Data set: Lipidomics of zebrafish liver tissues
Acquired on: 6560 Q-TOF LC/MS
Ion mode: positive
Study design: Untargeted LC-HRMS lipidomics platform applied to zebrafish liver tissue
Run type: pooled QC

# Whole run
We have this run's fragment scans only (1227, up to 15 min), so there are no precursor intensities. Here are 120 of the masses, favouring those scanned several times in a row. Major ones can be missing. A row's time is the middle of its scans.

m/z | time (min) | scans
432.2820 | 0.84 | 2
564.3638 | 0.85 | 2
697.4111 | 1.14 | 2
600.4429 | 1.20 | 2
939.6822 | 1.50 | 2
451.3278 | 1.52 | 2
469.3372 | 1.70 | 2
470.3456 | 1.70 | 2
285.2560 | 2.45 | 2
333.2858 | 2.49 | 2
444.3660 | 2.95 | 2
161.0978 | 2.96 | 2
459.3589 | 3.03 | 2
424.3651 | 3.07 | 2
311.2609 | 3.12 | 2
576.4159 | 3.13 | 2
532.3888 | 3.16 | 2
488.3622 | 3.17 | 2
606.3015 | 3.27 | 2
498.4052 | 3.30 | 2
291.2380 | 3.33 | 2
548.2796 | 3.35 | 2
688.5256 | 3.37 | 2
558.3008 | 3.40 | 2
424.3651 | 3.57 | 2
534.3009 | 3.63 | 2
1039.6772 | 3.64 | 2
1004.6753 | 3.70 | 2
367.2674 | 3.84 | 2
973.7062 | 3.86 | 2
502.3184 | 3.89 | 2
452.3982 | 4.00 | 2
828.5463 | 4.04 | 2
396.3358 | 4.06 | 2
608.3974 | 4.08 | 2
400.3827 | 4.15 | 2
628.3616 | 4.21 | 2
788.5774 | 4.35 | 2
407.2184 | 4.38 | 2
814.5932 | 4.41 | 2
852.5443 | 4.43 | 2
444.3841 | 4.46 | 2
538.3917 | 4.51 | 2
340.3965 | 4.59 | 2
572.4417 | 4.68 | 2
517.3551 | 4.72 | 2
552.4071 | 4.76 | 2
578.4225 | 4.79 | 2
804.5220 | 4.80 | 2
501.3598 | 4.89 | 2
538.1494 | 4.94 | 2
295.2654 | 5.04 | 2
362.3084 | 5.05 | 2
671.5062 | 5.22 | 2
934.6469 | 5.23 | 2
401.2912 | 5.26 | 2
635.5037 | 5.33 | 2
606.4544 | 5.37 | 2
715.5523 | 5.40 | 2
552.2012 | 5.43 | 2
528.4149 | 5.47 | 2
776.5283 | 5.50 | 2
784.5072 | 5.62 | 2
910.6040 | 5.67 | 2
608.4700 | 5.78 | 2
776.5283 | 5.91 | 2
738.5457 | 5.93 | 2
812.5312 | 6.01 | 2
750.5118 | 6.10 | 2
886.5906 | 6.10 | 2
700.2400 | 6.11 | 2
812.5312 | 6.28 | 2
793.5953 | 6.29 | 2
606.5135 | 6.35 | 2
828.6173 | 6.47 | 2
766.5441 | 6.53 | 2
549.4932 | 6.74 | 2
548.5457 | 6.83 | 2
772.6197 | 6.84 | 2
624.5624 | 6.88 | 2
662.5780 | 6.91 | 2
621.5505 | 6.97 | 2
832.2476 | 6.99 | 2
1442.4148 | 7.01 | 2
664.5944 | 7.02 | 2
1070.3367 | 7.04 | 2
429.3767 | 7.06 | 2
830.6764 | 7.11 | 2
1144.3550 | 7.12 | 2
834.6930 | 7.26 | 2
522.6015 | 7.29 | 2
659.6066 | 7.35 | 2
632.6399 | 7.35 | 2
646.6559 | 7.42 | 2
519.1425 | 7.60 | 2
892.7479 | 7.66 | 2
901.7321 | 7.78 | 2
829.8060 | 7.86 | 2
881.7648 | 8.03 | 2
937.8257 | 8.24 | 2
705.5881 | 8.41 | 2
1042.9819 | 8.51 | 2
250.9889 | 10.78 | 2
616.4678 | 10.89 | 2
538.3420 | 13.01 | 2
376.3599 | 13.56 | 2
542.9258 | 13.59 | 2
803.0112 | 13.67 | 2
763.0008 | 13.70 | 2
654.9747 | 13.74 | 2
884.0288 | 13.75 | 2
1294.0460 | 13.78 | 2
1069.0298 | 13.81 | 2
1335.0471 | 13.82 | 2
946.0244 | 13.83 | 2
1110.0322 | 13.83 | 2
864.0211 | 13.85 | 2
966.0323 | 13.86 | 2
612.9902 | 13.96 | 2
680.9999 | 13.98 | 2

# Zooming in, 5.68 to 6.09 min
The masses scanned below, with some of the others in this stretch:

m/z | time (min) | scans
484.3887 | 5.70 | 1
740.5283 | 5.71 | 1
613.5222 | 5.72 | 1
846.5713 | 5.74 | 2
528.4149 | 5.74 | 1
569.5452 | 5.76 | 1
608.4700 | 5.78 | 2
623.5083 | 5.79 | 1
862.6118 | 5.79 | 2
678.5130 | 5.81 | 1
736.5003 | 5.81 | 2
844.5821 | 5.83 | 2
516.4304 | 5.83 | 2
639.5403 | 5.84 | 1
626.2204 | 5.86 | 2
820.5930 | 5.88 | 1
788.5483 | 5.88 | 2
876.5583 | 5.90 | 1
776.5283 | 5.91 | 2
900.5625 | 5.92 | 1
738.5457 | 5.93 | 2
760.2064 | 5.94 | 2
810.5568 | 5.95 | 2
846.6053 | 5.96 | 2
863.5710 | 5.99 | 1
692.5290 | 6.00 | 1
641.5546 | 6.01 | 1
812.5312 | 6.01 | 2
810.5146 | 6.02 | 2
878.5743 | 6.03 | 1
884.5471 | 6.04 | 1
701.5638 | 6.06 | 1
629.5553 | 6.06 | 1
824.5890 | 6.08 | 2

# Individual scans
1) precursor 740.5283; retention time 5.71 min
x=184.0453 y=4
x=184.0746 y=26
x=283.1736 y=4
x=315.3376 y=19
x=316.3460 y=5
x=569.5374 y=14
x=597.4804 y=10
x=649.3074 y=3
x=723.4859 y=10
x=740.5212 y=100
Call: Tentative composition C41H75NO8P+. (p = 0.85)

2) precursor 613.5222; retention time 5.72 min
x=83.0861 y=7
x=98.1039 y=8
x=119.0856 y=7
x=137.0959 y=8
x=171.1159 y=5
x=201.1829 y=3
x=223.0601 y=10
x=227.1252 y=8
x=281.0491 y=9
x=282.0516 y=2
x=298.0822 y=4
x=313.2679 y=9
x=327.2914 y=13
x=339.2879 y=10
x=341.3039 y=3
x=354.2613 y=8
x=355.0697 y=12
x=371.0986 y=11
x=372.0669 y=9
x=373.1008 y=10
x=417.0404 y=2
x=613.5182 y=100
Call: By mass alone: 119.0856 C9H11+, 83.0861 C6H11+. No formula scored well. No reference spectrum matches.

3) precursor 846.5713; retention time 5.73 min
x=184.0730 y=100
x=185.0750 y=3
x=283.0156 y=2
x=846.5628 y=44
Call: Likely the lipid PC 40:8;O (C48H80NO9P, [M+H]+). (p = 0.72).
Annotated peaks:
m/z 184.0730 C5H15NO4P+
m/z 846.5628 precursor

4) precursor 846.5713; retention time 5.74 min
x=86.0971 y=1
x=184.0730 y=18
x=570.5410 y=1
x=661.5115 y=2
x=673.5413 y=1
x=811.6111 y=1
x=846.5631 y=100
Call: Tentative composition C48H81NO9P+. (p = 0.79). Class: Glycerophospholipids.
Annotated peaks:
m/z 86.0971 C5H12N+
m/z 184.0730 C5H15NO4P+
m/z 673.5413 C42H73O6+ (C6H8NO3P lost)
m/z 846.5631 precursor

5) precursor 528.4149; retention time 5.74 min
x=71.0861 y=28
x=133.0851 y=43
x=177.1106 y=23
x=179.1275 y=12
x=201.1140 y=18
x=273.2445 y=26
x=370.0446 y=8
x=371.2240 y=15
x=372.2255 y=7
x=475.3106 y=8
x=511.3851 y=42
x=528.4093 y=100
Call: Tentative composition C26H58NO9+. (p = 0.82).
Annotated peaks:
m/z 71.0861 C5H11+
m/z 133.0851 C6H13O3+
m/z 179.1275 C8H19O4+
m/z 201.1140 C13H15NO+•
m/z 273.2445 C19H31N+•
m/z 511.3851 C26H55O9+ (NH3 lost)
m/z 528.4093 precursor

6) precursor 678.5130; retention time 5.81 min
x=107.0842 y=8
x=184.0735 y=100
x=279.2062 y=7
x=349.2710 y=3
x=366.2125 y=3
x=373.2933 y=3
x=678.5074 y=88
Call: [M+H]+ of PC 28:0, C36H72NO8P (rule-based lipid annotation).
Annotated peaks:
m/z 184.0735 C5H15NO4P+
m/z 279.2062 C14H32O3P+
m/z 678.5074 precursor

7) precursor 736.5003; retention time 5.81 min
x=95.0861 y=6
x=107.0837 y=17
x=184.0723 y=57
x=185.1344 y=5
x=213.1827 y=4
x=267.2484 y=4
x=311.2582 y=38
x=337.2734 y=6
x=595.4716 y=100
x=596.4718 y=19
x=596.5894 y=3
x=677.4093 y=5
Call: The ion is C41H71NO8P+. (p = 1.00).
Annotated peaks:
m/z 95.0861 C7H11+
m/z 184.0723 C5H15NO4P+
m/z 311.2582 C19H35O3+
m/z 337.2734 C21H37O3+
m/z 595.4716 C39H63O4+ (C2H8NO4P lost)

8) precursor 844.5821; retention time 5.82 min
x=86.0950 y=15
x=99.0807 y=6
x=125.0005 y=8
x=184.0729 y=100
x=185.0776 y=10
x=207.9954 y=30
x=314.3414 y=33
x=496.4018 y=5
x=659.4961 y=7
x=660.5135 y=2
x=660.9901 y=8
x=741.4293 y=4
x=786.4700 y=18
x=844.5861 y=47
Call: Tentative composition C45H83NO11P+. A better scan would help confirm this. (p = 0.69).
Annotated peaks:
m/z 99.0807 C6H11O+
m/z 125.0005 C2H6O4P+
m/z 184.0729 C5H15NO4P+
m/z 314.3414 C20H44NO+
m/z 496.4018 C29H54NO5+

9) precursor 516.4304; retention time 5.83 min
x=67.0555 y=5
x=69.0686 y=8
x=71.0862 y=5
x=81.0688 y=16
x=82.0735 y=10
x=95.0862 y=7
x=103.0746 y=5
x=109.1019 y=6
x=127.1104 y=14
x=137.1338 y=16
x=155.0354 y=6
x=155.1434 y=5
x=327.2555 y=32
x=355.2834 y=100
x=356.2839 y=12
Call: C29H58NO6+; most likely C29H54O6 as [M+NH4]+. No structure assigned. (p = 0.94).
Annotated peaks:
m/z 71.0862 C5H11+
m/z 81.0688 C6H9+
m/z 95.0862 C7H11+
m/z 103.0746 C5H11O2+
m/z 109.1019 C8H13+
m/z 155.1434 C10H19O+
m/z 355.2834 C21H39O4+ (C8H19NO2 lost)

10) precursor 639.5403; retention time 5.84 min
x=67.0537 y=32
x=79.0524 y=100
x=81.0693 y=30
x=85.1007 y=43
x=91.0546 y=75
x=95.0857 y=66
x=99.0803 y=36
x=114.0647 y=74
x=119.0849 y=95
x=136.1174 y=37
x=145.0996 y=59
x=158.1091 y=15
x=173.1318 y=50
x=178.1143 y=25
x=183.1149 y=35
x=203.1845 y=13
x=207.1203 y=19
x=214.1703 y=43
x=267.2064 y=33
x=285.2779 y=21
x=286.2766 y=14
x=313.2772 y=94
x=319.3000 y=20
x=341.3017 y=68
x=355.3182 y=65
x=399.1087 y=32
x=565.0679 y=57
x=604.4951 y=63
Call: Tentative composition C42H71O4+.

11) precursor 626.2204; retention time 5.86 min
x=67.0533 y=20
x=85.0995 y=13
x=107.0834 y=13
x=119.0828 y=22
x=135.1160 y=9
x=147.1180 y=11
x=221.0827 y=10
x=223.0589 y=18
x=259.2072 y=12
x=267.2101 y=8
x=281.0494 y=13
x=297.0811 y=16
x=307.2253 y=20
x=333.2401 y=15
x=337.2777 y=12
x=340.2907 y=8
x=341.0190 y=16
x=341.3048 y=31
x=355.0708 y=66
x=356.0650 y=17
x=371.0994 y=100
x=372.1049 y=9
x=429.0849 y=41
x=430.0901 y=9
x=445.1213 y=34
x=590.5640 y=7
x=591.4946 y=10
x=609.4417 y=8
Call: By mass alone: 135.1160 C10H15+. No formula scored well. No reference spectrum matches.

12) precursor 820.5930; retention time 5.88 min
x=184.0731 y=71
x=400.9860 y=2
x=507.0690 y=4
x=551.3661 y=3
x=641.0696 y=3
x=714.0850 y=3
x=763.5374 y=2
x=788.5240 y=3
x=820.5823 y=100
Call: The ion is C47H83NO8P+. (p = 0.99).
Annotated peaks:
m/z 184.0731 C5H15NO4P+
m/z 820.5823 precursor

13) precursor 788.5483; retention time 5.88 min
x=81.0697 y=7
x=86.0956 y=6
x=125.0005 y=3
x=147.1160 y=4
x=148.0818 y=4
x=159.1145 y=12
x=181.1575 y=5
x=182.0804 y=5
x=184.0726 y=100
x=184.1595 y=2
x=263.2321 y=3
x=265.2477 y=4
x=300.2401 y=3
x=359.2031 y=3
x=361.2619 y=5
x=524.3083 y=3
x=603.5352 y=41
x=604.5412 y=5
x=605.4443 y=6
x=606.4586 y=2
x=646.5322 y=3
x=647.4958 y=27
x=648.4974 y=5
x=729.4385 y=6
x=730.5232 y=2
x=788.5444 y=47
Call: phosphatidylserine; PS 36:2; C42H78NO10P; [M+H]+.
Annotated peaks:
m/z 81.0697 C6H9+
m/z 181.1575 C12H21O+
m/z 182.0804 C9H12NO3+
m/z 603.5352 C39H71O4+ (C3H8NO6P lost)
m/z 788.5444 precursor

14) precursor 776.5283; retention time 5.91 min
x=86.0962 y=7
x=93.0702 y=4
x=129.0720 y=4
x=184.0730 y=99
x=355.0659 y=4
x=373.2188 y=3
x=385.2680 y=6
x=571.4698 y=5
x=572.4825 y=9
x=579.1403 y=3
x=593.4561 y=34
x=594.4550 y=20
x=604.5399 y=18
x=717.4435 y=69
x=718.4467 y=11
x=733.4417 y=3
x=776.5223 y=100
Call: The ion is C42H76NNaO8P+. (p = 0.99). Class: Glycerophospholipids.
Annotated peaks:
m/z 86.0962 C5H12N+
m/z 604.5399 C40H71NNaO+ (C2H5O7P lost)
m/z 717.4435 C39H67NaO8P+ (C3H9N lost)
m/z 776.5223 precursor

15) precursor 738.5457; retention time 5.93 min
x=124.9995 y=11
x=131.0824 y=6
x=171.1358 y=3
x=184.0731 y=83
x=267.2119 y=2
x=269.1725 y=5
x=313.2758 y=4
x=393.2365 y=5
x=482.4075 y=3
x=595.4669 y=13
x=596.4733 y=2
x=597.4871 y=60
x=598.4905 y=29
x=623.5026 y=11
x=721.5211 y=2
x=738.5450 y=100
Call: Level 3: PC O-34:5 | C42H76NO7P | [M+H]+.
Annotated peaks:
m/z 124.9995 C2H6O4P+
m/z 184.0731 C5H15NO4P+
m/z 738.5450 precursor

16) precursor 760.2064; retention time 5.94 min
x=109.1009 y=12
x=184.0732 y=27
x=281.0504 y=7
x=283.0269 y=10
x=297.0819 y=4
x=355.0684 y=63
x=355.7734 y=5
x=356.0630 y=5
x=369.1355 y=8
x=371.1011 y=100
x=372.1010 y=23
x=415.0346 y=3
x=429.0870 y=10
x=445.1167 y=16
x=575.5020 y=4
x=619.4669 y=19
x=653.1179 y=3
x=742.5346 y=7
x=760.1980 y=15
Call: Reads as siloxane background ion. (p = 0.95)

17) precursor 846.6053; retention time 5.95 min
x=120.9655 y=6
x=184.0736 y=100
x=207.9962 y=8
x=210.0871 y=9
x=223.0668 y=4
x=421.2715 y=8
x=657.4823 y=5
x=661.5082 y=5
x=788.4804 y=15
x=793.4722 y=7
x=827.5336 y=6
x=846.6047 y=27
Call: Tentative composition C49H85NO8P+. (p = 0.82).
Annotated peaks:
m/z 184.0736 C5H15NO4P+
m/z 657.4823 C37H70O7P+ (C12H15NO lost)
m/z 846.6047 precursor

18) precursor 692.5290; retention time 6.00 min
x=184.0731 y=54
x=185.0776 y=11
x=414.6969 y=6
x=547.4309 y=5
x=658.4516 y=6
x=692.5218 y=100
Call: Level 3: PC 29:0 | C37H74NO8P | [M+H]+.
Annotated peaks:
m/z 184.0731 C5H15NO4P+
m/z 692.5218 precursor

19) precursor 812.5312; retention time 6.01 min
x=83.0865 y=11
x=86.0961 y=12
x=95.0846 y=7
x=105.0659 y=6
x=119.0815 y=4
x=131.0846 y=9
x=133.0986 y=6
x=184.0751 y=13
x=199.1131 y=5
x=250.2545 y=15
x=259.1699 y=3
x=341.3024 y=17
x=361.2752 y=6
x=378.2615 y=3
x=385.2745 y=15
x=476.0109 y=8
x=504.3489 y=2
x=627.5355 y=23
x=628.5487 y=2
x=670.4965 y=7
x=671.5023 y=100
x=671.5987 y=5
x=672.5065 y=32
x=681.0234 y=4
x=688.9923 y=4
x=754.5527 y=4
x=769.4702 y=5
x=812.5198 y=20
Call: Fragments are those of a phosphatidylethanolamine. Mass fits PE 42:10, C47H74NO8P, as [M+H]+.
Annotated peaks:
m/z 83.0865 C6H11+
m/z 95.0846 C7H11+
m/z 131.0846 C10H11+
m/z 341.3024 C21H41O3+
m/z 361.2752 C23H37O3+
m/z 385.2745 C25H37O3+
m/z 627.5355 C41H71O4+ (C6H4NO4P lost)
m/z 670.4965 C41H69NO4P+ (C6H6O4 lost)
m/z 671.5023 C45H67O4+ (C2H8NO4P lost)
m/z 812.5198 precursor

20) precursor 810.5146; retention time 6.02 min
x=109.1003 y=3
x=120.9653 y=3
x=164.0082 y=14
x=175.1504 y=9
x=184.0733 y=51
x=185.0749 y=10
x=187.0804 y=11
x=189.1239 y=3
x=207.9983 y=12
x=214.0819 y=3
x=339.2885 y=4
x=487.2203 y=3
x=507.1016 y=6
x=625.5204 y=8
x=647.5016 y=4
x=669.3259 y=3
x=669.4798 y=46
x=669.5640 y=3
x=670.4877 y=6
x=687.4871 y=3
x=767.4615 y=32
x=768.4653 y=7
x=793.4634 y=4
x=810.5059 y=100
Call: The ion is C45H74NNaO8P+. (p = 0.95).
Annotated peaks:
m/z 109.1003 C8H13+
m/z 164.0082 C2H8NNaO4P+
m/z 189.1239 C11H18NaO+
m/z 207.9983 C3H8NNaO6P+
m/z 487.2203 C25H37NaO6P+
m/z 625.5204 C41H69O4+ (C4H5NNaO4P lost)
m/z 687.4871 C43H69NaO3P+ (C2H5NO5 lost)
m/z 767.4615 C43H69NaO8P+ (C2H5N lost)
m/z 810.5059 precursor

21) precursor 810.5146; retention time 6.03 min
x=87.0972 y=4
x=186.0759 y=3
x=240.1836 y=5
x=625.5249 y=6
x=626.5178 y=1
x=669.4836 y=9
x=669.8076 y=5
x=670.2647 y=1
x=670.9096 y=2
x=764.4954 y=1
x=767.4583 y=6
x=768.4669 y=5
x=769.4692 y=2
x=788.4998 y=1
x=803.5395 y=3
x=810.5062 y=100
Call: C45H74NNaO8P+; most likely C45H74NO8P as [M+Na]+. No structure assigned. A better scan would help confirm this. (p = 0.88).
Annotated peaks:
m/z 186.0759 C8H12NO4+
m/z 669.4836 C43H66NaO4+ (C2H8NO4P lost)
m/z 764.4954 C44H72NNaO6P+ (CH2O2 lost)
m/z 767.4583 C43H69NaO8P+ (C2H5N lost)
m/z 768.4669 C43H70NaO8P+•
m/z 769.4692 C42H69NNaO8P+•
m/z 810.5062 precursor

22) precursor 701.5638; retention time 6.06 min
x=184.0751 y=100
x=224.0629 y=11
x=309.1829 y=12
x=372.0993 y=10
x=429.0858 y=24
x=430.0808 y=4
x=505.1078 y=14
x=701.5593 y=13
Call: Likely the lipid SM 34:2;O2 (C39H77N2O6P, [M+H]+). (p = 0.82).
Annotated peaks:
m/z 184.0751 C12H10NO+
m/z 701.5593 precursor

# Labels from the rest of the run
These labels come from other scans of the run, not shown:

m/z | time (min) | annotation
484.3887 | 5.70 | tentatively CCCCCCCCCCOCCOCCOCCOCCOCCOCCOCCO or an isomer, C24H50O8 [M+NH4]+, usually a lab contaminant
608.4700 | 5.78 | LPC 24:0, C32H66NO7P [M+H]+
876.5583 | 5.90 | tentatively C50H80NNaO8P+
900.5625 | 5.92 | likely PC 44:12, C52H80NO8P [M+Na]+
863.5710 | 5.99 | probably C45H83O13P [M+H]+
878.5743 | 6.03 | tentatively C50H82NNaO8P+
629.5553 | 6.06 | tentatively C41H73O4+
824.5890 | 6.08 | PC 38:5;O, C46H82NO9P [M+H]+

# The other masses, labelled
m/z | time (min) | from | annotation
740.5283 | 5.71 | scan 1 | tentatively C41H75NO8P+
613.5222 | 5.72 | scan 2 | unknown
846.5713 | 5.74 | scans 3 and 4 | likely PC 40:8;O, C48H80NO9P [M+H]+
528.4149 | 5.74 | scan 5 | tentatively C26H58NO9+
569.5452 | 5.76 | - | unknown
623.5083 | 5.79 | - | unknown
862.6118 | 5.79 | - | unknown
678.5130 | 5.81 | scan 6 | PC 28:0, C36H72NO8P [M+H]+
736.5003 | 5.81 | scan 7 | C41H71NO8P+
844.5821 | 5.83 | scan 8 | tentatively C45H83NO11P+
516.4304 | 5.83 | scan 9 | probably C29H54O6 [M+NH4]+
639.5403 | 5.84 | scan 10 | tentatively C42H71O4+
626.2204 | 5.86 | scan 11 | unknown
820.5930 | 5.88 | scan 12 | C47H83NO8P+
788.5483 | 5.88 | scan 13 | PS 36:2, C42H78NO10P [M+H]+
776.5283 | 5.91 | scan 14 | C42H76NNaO8P+
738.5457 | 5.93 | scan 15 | PC O-34:5, C42H76NO7P [M+H]+
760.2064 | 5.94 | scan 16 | probably a siloxane background ion
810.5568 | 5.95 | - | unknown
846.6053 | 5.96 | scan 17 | tentatively C49H85NO8P+
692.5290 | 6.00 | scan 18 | PC 29:0, C37H74NO8P [M+H]+
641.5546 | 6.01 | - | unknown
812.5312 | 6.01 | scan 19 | PE 42:10, C47H74NO8P [M+H]+
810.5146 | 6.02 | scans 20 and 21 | probably C45H74NO8P [M+Na]+
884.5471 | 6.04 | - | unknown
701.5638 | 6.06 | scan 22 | likely SM 34:2;O2, C39H77N2O6P [M+H]+